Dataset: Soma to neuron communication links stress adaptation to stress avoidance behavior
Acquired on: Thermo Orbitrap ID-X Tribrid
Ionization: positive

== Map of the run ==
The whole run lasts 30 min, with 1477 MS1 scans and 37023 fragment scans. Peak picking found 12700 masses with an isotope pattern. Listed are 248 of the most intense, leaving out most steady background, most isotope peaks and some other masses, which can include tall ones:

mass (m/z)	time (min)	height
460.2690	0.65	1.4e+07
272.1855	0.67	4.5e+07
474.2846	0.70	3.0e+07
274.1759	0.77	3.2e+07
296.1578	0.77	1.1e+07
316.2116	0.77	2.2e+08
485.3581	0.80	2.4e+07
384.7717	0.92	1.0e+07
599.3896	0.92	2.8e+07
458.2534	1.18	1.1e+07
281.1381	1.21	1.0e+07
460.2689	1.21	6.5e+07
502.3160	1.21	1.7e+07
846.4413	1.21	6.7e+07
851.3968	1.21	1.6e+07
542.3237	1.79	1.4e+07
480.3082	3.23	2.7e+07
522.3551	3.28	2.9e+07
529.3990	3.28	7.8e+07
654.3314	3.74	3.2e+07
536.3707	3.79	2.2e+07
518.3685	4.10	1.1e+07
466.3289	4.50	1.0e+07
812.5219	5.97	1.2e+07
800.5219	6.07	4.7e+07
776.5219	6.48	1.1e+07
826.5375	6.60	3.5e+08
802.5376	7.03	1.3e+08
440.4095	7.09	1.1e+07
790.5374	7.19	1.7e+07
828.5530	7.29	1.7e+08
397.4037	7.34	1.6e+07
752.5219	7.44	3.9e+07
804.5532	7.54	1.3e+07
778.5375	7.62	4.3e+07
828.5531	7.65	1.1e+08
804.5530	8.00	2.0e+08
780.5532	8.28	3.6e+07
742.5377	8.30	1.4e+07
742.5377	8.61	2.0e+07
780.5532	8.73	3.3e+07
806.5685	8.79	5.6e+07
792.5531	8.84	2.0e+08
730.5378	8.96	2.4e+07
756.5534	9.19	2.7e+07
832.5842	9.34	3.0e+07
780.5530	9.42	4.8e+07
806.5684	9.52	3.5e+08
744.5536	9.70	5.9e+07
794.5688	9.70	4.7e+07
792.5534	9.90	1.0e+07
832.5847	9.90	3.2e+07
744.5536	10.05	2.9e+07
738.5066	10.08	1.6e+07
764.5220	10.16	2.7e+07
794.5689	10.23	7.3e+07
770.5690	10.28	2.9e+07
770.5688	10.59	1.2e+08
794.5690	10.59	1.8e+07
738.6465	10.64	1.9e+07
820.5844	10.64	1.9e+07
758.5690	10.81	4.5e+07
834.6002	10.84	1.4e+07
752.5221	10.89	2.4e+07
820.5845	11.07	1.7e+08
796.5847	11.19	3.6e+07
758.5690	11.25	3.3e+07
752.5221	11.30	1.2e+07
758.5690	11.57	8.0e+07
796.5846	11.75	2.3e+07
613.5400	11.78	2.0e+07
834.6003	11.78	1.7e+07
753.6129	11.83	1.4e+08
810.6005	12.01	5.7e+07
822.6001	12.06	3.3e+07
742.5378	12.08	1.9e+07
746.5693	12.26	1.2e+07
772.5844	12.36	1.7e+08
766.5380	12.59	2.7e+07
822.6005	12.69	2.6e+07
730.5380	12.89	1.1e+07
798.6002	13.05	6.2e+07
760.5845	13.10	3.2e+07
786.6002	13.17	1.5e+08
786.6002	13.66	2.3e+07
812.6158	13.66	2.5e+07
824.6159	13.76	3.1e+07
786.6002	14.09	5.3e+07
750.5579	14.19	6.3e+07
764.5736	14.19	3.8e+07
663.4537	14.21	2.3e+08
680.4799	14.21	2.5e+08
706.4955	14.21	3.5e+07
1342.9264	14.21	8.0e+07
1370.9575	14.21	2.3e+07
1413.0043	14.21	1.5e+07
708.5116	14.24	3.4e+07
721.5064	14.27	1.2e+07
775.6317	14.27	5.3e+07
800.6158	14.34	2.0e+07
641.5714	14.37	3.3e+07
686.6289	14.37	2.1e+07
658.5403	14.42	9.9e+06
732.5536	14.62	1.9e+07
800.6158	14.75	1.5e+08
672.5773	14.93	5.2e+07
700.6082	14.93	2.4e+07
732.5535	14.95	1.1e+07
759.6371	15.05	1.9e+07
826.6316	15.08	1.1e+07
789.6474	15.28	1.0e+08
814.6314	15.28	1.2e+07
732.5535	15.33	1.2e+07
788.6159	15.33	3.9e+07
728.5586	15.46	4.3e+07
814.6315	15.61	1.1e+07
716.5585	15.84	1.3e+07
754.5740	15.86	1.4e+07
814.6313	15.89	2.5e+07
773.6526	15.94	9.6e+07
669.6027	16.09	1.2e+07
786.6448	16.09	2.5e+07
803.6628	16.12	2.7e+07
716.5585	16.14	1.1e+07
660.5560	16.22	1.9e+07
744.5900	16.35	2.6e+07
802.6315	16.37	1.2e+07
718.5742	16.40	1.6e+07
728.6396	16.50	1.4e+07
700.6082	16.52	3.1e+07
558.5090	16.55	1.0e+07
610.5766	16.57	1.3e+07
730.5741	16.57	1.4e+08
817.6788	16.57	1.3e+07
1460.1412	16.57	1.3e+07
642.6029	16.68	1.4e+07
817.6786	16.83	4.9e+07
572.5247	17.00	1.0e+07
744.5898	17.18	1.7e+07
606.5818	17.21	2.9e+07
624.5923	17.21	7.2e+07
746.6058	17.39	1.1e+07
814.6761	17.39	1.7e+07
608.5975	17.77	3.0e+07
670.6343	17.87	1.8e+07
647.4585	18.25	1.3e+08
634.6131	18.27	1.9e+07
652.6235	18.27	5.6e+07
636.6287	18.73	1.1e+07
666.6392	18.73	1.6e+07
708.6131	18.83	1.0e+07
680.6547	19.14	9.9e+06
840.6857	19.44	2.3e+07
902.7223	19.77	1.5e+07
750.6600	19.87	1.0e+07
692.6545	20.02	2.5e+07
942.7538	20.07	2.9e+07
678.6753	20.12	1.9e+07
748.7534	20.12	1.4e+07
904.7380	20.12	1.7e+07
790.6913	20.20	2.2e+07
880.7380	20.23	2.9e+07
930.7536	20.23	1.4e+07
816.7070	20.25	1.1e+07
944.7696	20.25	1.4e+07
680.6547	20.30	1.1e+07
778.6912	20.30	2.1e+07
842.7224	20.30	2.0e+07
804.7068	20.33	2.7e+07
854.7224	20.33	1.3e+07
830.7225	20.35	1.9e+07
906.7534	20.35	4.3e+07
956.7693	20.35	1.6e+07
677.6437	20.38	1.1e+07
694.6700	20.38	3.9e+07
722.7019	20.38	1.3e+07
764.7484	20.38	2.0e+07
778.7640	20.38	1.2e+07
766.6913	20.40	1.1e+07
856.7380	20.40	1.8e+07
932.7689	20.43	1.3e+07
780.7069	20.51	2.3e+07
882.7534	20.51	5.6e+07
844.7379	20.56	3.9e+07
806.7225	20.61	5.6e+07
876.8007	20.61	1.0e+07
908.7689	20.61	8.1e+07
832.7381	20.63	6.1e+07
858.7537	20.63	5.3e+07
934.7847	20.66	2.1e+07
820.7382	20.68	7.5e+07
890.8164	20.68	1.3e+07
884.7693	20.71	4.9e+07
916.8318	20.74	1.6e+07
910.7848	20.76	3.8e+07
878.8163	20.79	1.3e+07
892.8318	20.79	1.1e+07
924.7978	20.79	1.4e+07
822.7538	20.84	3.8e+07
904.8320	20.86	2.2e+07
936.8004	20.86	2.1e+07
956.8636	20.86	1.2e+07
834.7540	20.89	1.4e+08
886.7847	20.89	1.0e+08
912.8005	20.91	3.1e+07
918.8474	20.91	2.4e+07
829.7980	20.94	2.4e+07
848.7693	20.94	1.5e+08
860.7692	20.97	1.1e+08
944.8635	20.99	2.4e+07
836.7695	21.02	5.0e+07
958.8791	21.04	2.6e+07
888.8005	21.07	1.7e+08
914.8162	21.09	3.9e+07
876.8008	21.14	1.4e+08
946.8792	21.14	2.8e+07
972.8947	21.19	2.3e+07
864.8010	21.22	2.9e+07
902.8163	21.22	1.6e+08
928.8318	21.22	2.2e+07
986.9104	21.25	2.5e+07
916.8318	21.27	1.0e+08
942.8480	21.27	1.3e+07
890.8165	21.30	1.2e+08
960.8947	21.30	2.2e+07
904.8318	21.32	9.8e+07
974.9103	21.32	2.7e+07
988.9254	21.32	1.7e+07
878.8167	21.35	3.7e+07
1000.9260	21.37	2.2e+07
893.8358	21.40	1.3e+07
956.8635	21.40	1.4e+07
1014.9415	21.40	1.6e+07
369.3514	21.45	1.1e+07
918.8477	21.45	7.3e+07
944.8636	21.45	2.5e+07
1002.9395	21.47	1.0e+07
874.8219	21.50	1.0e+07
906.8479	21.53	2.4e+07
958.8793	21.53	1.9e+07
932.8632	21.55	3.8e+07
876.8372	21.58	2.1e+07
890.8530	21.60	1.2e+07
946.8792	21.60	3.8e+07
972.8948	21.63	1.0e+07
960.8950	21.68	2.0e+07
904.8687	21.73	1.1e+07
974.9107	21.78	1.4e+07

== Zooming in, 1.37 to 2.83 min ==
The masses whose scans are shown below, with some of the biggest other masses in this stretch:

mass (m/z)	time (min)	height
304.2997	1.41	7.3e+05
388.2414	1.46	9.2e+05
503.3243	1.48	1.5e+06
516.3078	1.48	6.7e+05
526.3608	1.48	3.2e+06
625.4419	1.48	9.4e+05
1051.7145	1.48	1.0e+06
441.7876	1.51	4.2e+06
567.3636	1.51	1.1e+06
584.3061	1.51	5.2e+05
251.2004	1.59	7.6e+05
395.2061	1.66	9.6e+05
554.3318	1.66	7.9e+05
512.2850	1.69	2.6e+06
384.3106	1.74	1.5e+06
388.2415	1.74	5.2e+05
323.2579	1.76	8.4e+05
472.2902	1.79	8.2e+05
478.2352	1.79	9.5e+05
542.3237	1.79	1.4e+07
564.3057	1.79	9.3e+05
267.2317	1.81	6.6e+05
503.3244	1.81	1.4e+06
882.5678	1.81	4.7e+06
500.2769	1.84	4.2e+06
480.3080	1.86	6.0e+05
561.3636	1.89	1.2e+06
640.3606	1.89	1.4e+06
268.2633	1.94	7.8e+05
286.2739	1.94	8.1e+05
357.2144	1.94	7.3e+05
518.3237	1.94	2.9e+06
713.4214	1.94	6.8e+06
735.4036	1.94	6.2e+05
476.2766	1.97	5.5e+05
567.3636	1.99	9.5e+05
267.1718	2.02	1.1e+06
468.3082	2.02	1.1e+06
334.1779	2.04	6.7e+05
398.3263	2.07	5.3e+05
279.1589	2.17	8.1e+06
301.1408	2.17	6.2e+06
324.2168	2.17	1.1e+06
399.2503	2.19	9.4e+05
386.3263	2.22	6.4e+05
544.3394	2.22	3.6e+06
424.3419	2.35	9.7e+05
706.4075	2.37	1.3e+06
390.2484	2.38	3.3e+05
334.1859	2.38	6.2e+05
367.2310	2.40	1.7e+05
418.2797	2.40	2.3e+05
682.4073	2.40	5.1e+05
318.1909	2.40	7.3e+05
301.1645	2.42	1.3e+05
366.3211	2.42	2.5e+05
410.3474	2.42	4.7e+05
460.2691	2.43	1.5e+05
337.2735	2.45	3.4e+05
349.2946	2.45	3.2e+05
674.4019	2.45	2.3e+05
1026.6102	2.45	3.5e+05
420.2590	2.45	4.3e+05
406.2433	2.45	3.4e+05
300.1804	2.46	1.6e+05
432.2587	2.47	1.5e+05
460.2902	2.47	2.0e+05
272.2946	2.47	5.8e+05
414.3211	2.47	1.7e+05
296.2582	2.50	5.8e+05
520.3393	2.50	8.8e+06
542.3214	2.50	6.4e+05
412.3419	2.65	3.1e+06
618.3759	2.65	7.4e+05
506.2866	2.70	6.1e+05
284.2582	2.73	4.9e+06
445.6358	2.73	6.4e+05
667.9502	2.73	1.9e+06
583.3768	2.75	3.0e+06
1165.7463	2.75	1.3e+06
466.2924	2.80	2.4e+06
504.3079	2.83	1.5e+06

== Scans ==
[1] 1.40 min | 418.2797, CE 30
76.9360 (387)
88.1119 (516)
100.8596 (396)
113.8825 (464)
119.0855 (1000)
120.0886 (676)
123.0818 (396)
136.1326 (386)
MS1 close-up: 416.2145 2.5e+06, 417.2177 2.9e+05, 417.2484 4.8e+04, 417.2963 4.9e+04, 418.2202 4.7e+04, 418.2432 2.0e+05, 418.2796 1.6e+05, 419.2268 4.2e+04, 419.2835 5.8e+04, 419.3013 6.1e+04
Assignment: Composition C21H40NO7+; not identified further. A better scan would help confirm this. Some main peaks are unassigned, so the spectrum may be mixed. The spectrum may be mixed.

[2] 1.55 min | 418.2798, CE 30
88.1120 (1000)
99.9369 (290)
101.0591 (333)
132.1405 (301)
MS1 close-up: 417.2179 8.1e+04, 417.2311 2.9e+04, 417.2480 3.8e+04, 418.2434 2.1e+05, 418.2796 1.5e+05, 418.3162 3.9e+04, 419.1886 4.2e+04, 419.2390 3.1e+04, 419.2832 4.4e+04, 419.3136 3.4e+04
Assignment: Composition C21H40NO7+; not identified further. A better scan would help confirm this. The spectrum may be mixed.
Peak assignments: 88.1120 C5H14N+ | 101.0591 C5H9O2+

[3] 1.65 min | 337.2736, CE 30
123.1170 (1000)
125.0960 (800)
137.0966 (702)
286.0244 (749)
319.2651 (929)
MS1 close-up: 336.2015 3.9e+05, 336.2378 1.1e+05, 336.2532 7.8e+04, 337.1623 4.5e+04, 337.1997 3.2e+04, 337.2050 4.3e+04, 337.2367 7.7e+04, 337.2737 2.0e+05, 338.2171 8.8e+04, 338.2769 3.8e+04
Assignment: Composition C21H37O3+; not identified further.
Peak assignments: 123.1170 C9H15+ | 125.0960 C8H13O+ | 137.0966 C9H13O+

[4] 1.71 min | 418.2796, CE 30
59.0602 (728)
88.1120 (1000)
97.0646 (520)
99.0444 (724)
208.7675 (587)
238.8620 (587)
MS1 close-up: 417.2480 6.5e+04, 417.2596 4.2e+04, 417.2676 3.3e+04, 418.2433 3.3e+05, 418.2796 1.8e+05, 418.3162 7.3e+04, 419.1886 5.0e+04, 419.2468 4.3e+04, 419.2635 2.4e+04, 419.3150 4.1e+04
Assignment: Tentative composition C21H40NO7+. A better scan would help confirm this. The spectrum may be mixed.
Peak assignments: 88.1120 C5H14N+ | 97.0646 C6H9O+ | 99.0444 C5H7O2+

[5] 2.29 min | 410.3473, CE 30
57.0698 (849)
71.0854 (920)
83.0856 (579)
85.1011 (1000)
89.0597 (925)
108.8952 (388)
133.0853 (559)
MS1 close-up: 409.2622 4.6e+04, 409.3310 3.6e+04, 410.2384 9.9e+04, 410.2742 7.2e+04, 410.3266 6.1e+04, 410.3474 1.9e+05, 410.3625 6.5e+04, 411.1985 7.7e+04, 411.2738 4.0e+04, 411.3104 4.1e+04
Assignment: C21H48NO6+; most likely C21H44O6 as [M+NH4]+. No structure assigned. Likely class: Organooxygen compounds.
Peak assignments: 57.0698 C4H9+ | 71.0854 C5H11+ | 83.0856 C6H11+ | 85.1011 C6H13+
Possible structures for C21H44O6 [M+NH4]+ (probability): CCCCCCCCCCOCC(C)OCCOCCOCCOCCO (in silico) 0.09 | CCCCCCCCCCOCCCOCCOCCOCCOCCO (in silico) 0.05 | not listed 0.86

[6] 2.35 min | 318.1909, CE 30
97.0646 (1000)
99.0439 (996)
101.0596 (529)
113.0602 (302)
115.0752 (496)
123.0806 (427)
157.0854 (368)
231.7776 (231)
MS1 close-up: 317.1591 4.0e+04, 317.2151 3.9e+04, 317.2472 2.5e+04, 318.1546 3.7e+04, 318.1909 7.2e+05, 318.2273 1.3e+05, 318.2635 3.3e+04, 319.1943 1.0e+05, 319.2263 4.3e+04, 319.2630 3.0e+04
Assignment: Tentative composition C15H28NO6+.
Peak assignments: 97.0646 C6H9O+ | 99.0439 C5H7O2+ | 101.0596 C5H9O2+ | 113.0602 C6H9O2+ | 115.0752 C6H11O2+ | 123.0806 C8H11O+ | 157.0854 C8H13O3+

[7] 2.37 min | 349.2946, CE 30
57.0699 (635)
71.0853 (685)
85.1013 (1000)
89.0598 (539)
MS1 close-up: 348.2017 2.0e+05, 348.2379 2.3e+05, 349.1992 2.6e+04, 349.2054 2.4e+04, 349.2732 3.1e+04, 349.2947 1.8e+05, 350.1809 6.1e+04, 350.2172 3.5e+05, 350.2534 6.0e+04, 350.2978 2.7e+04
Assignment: C19H41O5+; most likely C19H40O5 as [M+H]+. No structure assigned. Likely class: Organooxygen compounds.
Peak assignments: 57.0699 C4H9+ | 71.0853 C5H11+ | 85.1013 C6H13+
Possible structures for C19H40O5 [M+H]+ (probability): 2-[2-[2-(2-undecoxyethoxy)ethoxy]ethoxy]ethanol, CCCCCCCCCCCOCCOCCOCCOCCO 0.31 | 2-[2-[2-[2-(8-methyldecoxy)ethoxy]ethoxy]ethoxy]ethanol, CCC(C)CCCCCCCOCCOCCOCCOCCO 0.04 | not listed 0.65

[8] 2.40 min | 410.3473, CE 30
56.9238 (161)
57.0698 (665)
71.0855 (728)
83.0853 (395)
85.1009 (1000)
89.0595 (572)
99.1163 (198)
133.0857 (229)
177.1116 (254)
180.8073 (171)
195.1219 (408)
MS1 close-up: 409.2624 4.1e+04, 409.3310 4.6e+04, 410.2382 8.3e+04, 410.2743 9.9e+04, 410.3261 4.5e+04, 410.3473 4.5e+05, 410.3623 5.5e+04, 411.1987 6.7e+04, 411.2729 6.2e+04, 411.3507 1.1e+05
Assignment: C21H48NO6+; most likely C21H44O6 as [M+NH4]+. No structure assigned. Likely class: Organooxygen compounds.
Peak assignments: 57.0698 C4H9+ | 71.0855 C5H11+ | 83.0853 C6H11+ | 85.1009 C6H13+ | 99.1163 C7H15+ | 195.1219 C8H19O5+
Possible structures for C21H44O6 [M+NH4]+ (probability): CCCCCCCCCCOCC(C)OCCOCCOCCOCCO (in silico) 0.09 | CCCCCCCCCCOCCCOCCOCCOCCOCCO (in silico) 0.05 | not listed 0.86

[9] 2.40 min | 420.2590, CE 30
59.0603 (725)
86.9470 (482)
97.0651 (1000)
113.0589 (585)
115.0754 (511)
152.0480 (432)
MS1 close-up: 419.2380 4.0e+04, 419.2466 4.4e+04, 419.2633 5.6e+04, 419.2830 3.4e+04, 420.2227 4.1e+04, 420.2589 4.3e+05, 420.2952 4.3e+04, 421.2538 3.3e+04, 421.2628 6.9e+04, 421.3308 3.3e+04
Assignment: Tentative composition C20H38NO8+. A better scan would help confirm this.
Peak assignments: 97.0651 C6H9O+ | 113.0589 C6H9O2+ | 115.0754 C6H11O2+

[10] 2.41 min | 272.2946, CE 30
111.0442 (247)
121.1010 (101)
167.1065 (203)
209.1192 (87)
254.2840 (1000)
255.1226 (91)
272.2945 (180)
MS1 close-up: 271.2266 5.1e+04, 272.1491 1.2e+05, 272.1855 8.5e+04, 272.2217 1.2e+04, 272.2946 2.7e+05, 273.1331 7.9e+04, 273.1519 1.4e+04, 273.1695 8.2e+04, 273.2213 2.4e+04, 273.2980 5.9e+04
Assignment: C17H38NO+; most likely C17H37NO as [M+H]+. No structure assigned.
Peak assignments: 254.2840 C17H36N+ | 272.2945 C17H38NO+ precursor

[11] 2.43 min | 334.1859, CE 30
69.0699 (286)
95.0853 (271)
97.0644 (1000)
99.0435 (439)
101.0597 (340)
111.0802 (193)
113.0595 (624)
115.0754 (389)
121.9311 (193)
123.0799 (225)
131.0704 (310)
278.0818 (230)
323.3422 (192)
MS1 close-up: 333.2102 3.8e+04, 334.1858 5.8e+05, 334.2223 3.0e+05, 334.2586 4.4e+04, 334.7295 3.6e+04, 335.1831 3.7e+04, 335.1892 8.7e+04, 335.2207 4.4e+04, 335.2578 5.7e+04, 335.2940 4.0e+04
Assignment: Composition C15H28NO7+; not identified further.
Peak assignments: 69.0699 C5H9+ | 95.0853 C7H11+ | 97.0644 C6H9O+ | 99.0435 C5H7O2+ | 101.0597 C5H9O2+ | 111.0802 C7H11O+ | 113.0595 C6H9O2+ | 115.0754 C6H11O2+ | 123.0799 C8H11O+ | 131.0704 C6H11O3+

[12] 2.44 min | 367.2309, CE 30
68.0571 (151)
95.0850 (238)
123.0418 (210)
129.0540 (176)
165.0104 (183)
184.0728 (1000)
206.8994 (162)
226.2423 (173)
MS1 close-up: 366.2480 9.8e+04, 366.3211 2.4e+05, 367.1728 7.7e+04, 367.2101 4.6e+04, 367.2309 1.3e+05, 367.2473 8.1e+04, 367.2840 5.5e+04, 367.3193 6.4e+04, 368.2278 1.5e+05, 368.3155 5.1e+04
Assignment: Fragments with one fitting formula: 129.0540 C6H9O3+, 95.0850 C7H11+. No formula scored well. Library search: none. The spectrum may be mixed.

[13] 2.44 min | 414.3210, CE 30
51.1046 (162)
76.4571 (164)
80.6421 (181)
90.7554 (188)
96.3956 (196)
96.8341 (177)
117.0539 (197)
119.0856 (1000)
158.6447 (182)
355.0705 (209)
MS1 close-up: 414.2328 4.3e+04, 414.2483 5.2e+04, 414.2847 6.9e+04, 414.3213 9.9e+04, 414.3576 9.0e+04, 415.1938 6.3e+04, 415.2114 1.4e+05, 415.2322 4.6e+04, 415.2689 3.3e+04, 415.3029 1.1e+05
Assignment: Tentative composition C23H44NO5+. Some main peaks are unassigned, so the spectrum may be mixed. The spectrum may be mixed.

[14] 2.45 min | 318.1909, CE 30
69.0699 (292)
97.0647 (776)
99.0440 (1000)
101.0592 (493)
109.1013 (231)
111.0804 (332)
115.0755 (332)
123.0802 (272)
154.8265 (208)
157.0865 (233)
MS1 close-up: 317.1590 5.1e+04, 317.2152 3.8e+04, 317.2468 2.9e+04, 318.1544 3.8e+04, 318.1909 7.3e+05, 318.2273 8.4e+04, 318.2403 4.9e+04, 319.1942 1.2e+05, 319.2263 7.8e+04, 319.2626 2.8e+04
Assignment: C15H28NO6+; most likely C15H24O6 as [M+NH4]+. No structure assigned.
Peak assignments: 69.0699 C5H9+ | 97.0647 C6H9O+ | 99.0440 C5H7O2+ | 101.0592 C5H9O2+ | 109.1013 C8H13+ | 111.0804 C7H11O+ | 115.0755 C6H11O2+ | 123.0802 C8H11O+ | 157.0865 C8H13O3+

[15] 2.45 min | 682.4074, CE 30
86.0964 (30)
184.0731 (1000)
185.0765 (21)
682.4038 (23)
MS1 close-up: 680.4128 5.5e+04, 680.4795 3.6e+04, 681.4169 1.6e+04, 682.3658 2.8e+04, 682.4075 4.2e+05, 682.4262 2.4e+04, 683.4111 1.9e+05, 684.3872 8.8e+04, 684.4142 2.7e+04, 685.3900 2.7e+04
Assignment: Tentatively the lipid PS 30:4 (C36H62NO10P, [M+H-H2O]+). A better scan would help confirm this.
Peak assignments: 184.0731 C5H15NO4P+ | 682.4038 C36H61NO9P+ precursor

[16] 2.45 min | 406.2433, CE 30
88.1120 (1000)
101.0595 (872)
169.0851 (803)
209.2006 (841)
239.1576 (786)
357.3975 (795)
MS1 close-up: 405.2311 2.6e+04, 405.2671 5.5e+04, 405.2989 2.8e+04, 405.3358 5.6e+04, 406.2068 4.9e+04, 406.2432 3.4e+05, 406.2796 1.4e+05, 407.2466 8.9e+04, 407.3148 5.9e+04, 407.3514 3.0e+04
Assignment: Tentative composition C19H36NO8+. A better scan would help confirm this.
Peak assignments: 101.0595 C5H9O2+ | 169.0851 C9H13O3+

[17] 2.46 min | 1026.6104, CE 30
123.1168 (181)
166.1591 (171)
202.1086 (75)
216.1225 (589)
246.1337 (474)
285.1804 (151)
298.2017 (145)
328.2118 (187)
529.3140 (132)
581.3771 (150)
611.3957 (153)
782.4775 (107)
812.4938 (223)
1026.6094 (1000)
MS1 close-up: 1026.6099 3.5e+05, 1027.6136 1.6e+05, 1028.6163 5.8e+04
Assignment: Fragments with one fitting formula: 166.1591 C11H20N+, 123.1168 C9H15+. No formula scored well. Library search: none.

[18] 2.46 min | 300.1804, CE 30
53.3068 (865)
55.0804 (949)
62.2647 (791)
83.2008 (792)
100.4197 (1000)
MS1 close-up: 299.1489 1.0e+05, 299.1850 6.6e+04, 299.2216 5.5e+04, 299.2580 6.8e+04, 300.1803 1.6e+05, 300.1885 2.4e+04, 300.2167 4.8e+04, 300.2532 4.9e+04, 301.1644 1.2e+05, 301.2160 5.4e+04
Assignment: Tentative composition C15H26NO5+. A better scan would help confirm this. Some main peaks are unassigned, so the spectrum may be mixed.

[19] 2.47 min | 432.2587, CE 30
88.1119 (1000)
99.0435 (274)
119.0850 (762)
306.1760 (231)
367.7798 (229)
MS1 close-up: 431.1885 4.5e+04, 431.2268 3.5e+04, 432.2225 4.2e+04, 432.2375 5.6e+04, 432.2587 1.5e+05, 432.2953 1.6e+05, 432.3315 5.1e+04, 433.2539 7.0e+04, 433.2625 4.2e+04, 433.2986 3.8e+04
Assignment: Fragments with one fitting formula: 119.0850 C9H11+, 99.0435 C5H7O2+, 88.1119 C5H14N+. No formula scored well. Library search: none. The spectrum may be mixed.

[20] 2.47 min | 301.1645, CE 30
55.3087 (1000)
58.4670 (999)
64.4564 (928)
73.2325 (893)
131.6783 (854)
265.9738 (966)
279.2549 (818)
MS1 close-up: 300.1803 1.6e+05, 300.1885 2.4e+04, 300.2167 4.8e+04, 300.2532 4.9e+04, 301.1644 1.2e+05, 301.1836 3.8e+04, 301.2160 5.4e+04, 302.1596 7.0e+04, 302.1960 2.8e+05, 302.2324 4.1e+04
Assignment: Composition C15H25O6+; not identified further. Another ion of the same compound would help confirm this. Some main peaks are unassigned, so the spectrum may be mixed.

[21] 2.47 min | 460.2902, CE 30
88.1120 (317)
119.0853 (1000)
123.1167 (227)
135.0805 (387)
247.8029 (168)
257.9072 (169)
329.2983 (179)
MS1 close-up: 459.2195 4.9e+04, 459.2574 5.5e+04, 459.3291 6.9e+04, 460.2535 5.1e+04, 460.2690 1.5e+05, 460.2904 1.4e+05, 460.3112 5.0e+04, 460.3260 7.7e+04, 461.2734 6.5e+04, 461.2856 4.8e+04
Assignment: Candidate ion formulas, none certain: C23H42NO8+, score 0.54. Assuming C23H42NO8+: assigned product ions: 135.0805 C9H11O+, 123.1167 C9H15+, 119.0853 C9H11+. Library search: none. The spectrum may be mixed.

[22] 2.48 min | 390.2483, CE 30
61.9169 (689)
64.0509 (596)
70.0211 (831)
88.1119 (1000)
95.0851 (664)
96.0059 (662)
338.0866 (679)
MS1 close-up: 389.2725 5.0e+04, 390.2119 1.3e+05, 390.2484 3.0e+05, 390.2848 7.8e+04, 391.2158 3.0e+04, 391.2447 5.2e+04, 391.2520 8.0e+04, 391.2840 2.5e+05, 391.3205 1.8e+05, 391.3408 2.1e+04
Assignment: Tentative composition C19H36NO7+. A better scan would help confirm this.

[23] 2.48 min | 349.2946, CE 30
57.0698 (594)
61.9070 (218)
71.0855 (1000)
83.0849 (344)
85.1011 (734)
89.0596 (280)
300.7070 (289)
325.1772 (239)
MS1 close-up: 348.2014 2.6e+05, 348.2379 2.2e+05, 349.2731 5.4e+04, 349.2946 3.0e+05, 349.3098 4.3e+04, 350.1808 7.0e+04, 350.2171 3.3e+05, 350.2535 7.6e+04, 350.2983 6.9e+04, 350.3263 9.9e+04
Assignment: C19H41O5+; most likely C19H40O5 as [M+H]+. No structure assigned.
Peak assignments: 57.0698 C4H9+ | 71.0855 C5H11+ | 83.0849 C6H11+ | 85.1011 C6H13+

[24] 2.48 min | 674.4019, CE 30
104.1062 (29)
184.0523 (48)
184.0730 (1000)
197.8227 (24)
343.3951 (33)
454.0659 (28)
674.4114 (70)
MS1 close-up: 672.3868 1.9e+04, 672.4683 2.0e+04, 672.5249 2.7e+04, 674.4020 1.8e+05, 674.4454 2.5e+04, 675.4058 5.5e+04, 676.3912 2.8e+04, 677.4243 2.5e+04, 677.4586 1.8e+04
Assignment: Probably PS 28:3, C34H60NO10P, as [M+H]+. A better scan would help confirm this.
Peak assignments: 184.0730 C5H15NO4P+

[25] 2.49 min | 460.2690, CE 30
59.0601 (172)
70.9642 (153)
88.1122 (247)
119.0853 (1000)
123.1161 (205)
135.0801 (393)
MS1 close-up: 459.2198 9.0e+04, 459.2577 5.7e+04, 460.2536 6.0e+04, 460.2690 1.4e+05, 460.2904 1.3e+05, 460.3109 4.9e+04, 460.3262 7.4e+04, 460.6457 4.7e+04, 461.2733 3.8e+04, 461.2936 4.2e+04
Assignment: Tentative composition C26H38NO6+. The spectrum may be mixed.
Peak assignments: 88.1122 C5H14N+ | 119.0853 C9H11+ | 123.1161 C9H15+ | 135.0801 C9H11O+

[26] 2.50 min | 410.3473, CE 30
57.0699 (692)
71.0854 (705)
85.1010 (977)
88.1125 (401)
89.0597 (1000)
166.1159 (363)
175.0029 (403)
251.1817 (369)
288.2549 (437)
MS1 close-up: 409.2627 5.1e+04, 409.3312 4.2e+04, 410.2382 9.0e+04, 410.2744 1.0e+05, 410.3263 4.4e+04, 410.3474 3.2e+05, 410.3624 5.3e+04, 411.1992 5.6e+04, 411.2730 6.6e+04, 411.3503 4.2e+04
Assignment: Tentative composition C21H48NO6+. Likely class: Organooxygen compounds. The spectrum may be mixed.
Peak assignments: 57.0699 C4H9+ | 71.0854 C5H11+ | 85.1010 C6H13+

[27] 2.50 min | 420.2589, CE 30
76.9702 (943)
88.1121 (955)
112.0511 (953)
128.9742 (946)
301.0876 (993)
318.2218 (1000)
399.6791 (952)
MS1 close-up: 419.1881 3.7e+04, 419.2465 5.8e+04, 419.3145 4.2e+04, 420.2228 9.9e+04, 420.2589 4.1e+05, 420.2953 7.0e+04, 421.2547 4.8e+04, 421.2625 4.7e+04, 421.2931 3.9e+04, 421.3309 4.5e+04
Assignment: Tentative composition C20H38NO8+. A better scan would help confirm this. Some main peaks are unassigned, so the spectrum may be mixed.

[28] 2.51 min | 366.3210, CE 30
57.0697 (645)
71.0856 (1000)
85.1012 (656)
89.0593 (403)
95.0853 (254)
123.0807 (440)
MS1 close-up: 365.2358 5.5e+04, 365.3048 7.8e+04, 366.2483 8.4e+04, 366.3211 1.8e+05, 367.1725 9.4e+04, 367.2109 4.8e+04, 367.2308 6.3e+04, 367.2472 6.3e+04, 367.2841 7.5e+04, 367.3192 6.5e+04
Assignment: Elutes with scan 7, and together they fit one molecule, C19H40O5, as [M+H]+ there and [M+NH4]+ here. So this ion is probably C19H44NO5+.
Peak assignments: 57.0697 C4H9+ | 71.0856 C5H11+ | 85.1012 C6H13+ | 95.0853 C7H11+ | 123.0807 C8H11O+
Possible structures for C19H40O5 [M+NH4]+ (probability): 2-[2-[2-(2-undecoxyethoxy)ethoxy]ethoxy]ethanol, CCCCCCCCCCCOCCOCCOCCOCCO 0.15 | 2-[2-[2-[2-(8-methyldecoxy)ethoxy]ethoxy]ethoxy]ethanol, CCC(C)CCCCCCCOCCOCCOCCOCCO 0.06 | 2-[2-[2-[2-(4-methyldecoxy)ethoxy]ethoxy]ethoxy]ethanol, CCCCCCC(C)CCCOCCOCCOCCOCCO 0.04 | not listed 0.75

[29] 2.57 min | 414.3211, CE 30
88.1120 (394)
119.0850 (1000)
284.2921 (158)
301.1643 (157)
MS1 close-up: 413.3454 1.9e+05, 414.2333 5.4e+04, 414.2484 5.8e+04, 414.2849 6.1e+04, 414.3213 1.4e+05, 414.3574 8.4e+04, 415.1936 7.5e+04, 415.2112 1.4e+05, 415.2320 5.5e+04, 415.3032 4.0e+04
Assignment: Tentative composition C23H44NO5+. The spectrum may be mixed.
Peak assignments: 88.1120 C5H14N+ | 119.0850 C9H11+

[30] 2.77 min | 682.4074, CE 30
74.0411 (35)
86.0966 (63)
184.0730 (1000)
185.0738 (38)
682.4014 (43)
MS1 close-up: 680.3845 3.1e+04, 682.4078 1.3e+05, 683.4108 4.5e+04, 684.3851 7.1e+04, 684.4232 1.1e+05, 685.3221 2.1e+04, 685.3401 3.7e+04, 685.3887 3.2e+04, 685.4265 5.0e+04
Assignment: Probably PS 30:4, C36H62NO10P, as [M+H-H2O]+. A better scan would help confirm this.
Peak assignments: 86.0966 C5H12N+ | 184.0730 C5H15NO4P+ | 682.4014 C36H61NO9P+ precursor

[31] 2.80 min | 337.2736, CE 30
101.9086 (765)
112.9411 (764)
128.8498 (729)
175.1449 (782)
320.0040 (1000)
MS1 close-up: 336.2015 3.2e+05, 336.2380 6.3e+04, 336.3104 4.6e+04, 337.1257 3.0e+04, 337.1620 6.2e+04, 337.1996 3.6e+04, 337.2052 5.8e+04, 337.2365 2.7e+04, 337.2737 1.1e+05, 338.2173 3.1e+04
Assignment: Composition C21H37O3+; not identified further. A better scan would help confirm this. Some main peaks are unassigned, so the spectrum may be mixed. The spectrum may be mixed.

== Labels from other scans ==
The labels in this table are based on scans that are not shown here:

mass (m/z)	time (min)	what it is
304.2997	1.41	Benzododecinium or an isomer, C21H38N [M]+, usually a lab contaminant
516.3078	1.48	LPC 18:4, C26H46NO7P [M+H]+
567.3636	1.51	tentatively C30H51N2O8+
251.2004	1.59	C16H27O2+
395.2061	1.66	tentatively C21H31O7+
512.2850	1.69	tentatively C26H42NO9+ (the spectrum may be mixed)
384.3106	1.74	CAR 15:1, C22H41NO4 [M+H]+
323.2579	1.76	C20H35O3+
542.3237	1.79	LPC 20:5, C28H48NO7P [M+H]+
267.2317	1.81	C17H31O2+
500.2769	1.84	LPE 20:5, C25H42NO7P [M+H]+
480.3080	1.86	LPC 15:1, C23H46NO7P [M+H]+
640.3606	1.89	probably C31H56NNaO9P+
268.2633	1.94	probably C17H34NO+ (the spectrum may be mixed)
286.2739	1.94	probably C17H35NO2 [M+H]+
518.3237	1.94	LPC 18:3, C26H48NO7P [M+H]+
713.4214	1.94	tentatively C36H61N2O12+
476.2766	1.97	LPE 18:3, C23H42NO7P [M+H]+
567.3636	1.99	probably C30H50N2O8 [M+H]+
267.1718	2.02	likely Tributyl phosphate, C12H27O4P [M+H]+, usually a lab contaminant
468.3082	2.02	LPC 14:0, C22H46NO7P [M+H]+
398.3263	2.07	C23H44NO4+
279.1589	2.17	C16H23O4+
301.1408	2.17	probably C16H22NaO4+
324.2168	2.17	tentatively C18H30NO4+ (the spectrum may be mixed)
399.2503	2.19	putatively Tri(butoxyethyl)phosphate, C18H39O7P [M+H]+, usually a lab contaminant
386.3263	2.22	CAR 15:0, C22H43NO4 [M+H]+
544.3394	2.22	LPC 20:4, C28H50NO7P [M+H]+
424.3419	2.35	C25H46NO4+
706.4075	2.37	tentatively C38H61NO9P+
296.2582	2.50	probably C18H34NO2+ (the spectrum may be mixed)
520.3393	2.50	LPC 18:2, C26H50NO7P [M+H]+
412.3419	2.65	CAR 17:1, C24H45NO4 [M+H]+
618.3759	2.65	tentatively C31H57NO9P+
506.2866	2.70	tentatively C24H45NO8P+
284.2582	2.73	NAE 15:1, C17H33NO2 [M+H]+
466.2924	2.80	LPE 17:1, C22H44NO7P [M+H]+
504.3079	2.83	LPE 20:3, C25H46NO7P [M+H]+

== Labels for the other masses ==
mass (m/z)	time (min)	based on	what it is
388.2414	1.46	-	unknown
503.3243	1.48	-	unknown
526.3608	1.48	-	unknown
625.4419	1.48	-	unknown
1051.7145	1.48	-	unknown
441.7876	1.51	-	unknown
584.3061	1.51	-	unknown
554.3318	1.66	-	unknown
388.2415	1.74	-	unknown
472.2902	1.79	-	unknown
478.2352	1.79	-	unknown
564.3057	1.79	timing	probably [M+Na]+ of the molecule that gives 542.3237 (LPC 20:5)
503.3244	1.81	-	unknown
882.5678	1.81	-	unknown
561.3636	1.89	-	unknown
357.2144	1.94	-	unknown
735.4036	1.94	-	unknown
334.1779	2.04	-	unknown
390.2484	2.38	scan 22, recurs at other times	tentatively C19H36NO7+ (perhaps background, or a peak's tail)
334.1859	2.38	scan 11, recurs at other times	C15H28NO7+ (perhaps background, or a peak's tail)
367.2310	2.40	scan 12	unknown
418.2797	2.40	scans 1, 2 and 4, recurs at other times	probably C21H40NO7+ (the spectrum may be mixed) (perhaps background, or a peak's tail)
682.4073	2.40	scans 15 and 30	likely PS 30:4, C36H62NO10P [M+H-H2O]+
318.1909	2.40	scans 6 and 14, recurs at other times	probably C15H24O6 [M+NH4]+ (perhaps background, or a peak's tail)
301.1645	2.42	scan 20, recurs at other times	probably C15H25O6+ (the spectrum may be mixed) (perhaps background, or a peak's tail)
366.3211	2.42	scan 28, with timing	probably [M+NH4]+ of the molecule that gives 349.2946 (C19H40O5)
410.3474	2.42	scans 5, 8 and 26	probably C21H44O6 [M+NH4]+
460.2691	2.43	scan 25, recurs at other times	tentatively C26H38NO6+ (the spectrum may be mixed) (perhaps background, or a peak's tail)
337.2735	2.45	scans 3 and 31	C21H37O3+
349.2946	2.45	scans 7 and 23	probably C19H40O5 [M+H]+
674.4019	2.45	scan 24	likely PS 28:3, C34H60NO10P [M+H]+
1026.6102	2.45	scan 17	unknown
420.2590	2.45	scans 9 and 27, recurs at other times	tentatively C20H38NO8+ (perhaps background, or a peak's tail)
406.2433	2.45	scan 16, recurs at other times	tentatively C19H36NO8+ (perhaps background, or a peak's tail)
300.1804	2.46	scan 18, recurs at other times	tentatively C15H26NO5+ (the spectrum may be mixed) (perhaps background, or a peak's tail)
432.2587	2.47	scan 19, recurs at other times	unknown (perhaps background, or a peak's tail)
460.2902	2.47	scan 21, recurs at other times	unknown (perhaps background, or a peak's tail)
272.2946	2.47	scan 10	probably C17H37NO [M+H]+
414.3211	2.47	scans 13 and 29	tentatively C23H44NO5+ (the spectrum may be mixed)
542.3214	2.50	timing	probably [M+Na]+ of the molecule that gives 520.3393 (LPC 18:2)
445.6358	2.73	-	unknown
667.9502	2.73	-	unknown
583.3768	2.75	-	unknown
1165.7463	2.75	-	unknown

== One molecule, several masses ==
- At 1.79 min, 2 masses probably come from one molecule, LPC 20:5 (C28H48NO7P): 542.3237 [M+H]+ and 564.3057 [M+Na]+.
- At 2.45 min, 2 masses probably come from one molecule, C19H40O5: 349.2946 [M+H]+ and 366.3211 [M+NH4]+.
- At 2.50 min, 2 masses probably come from one molecule, LPC 18:2 (C26H50NO7P): 520.3393 [M+H]+ and 542.3214 [M+Na]+.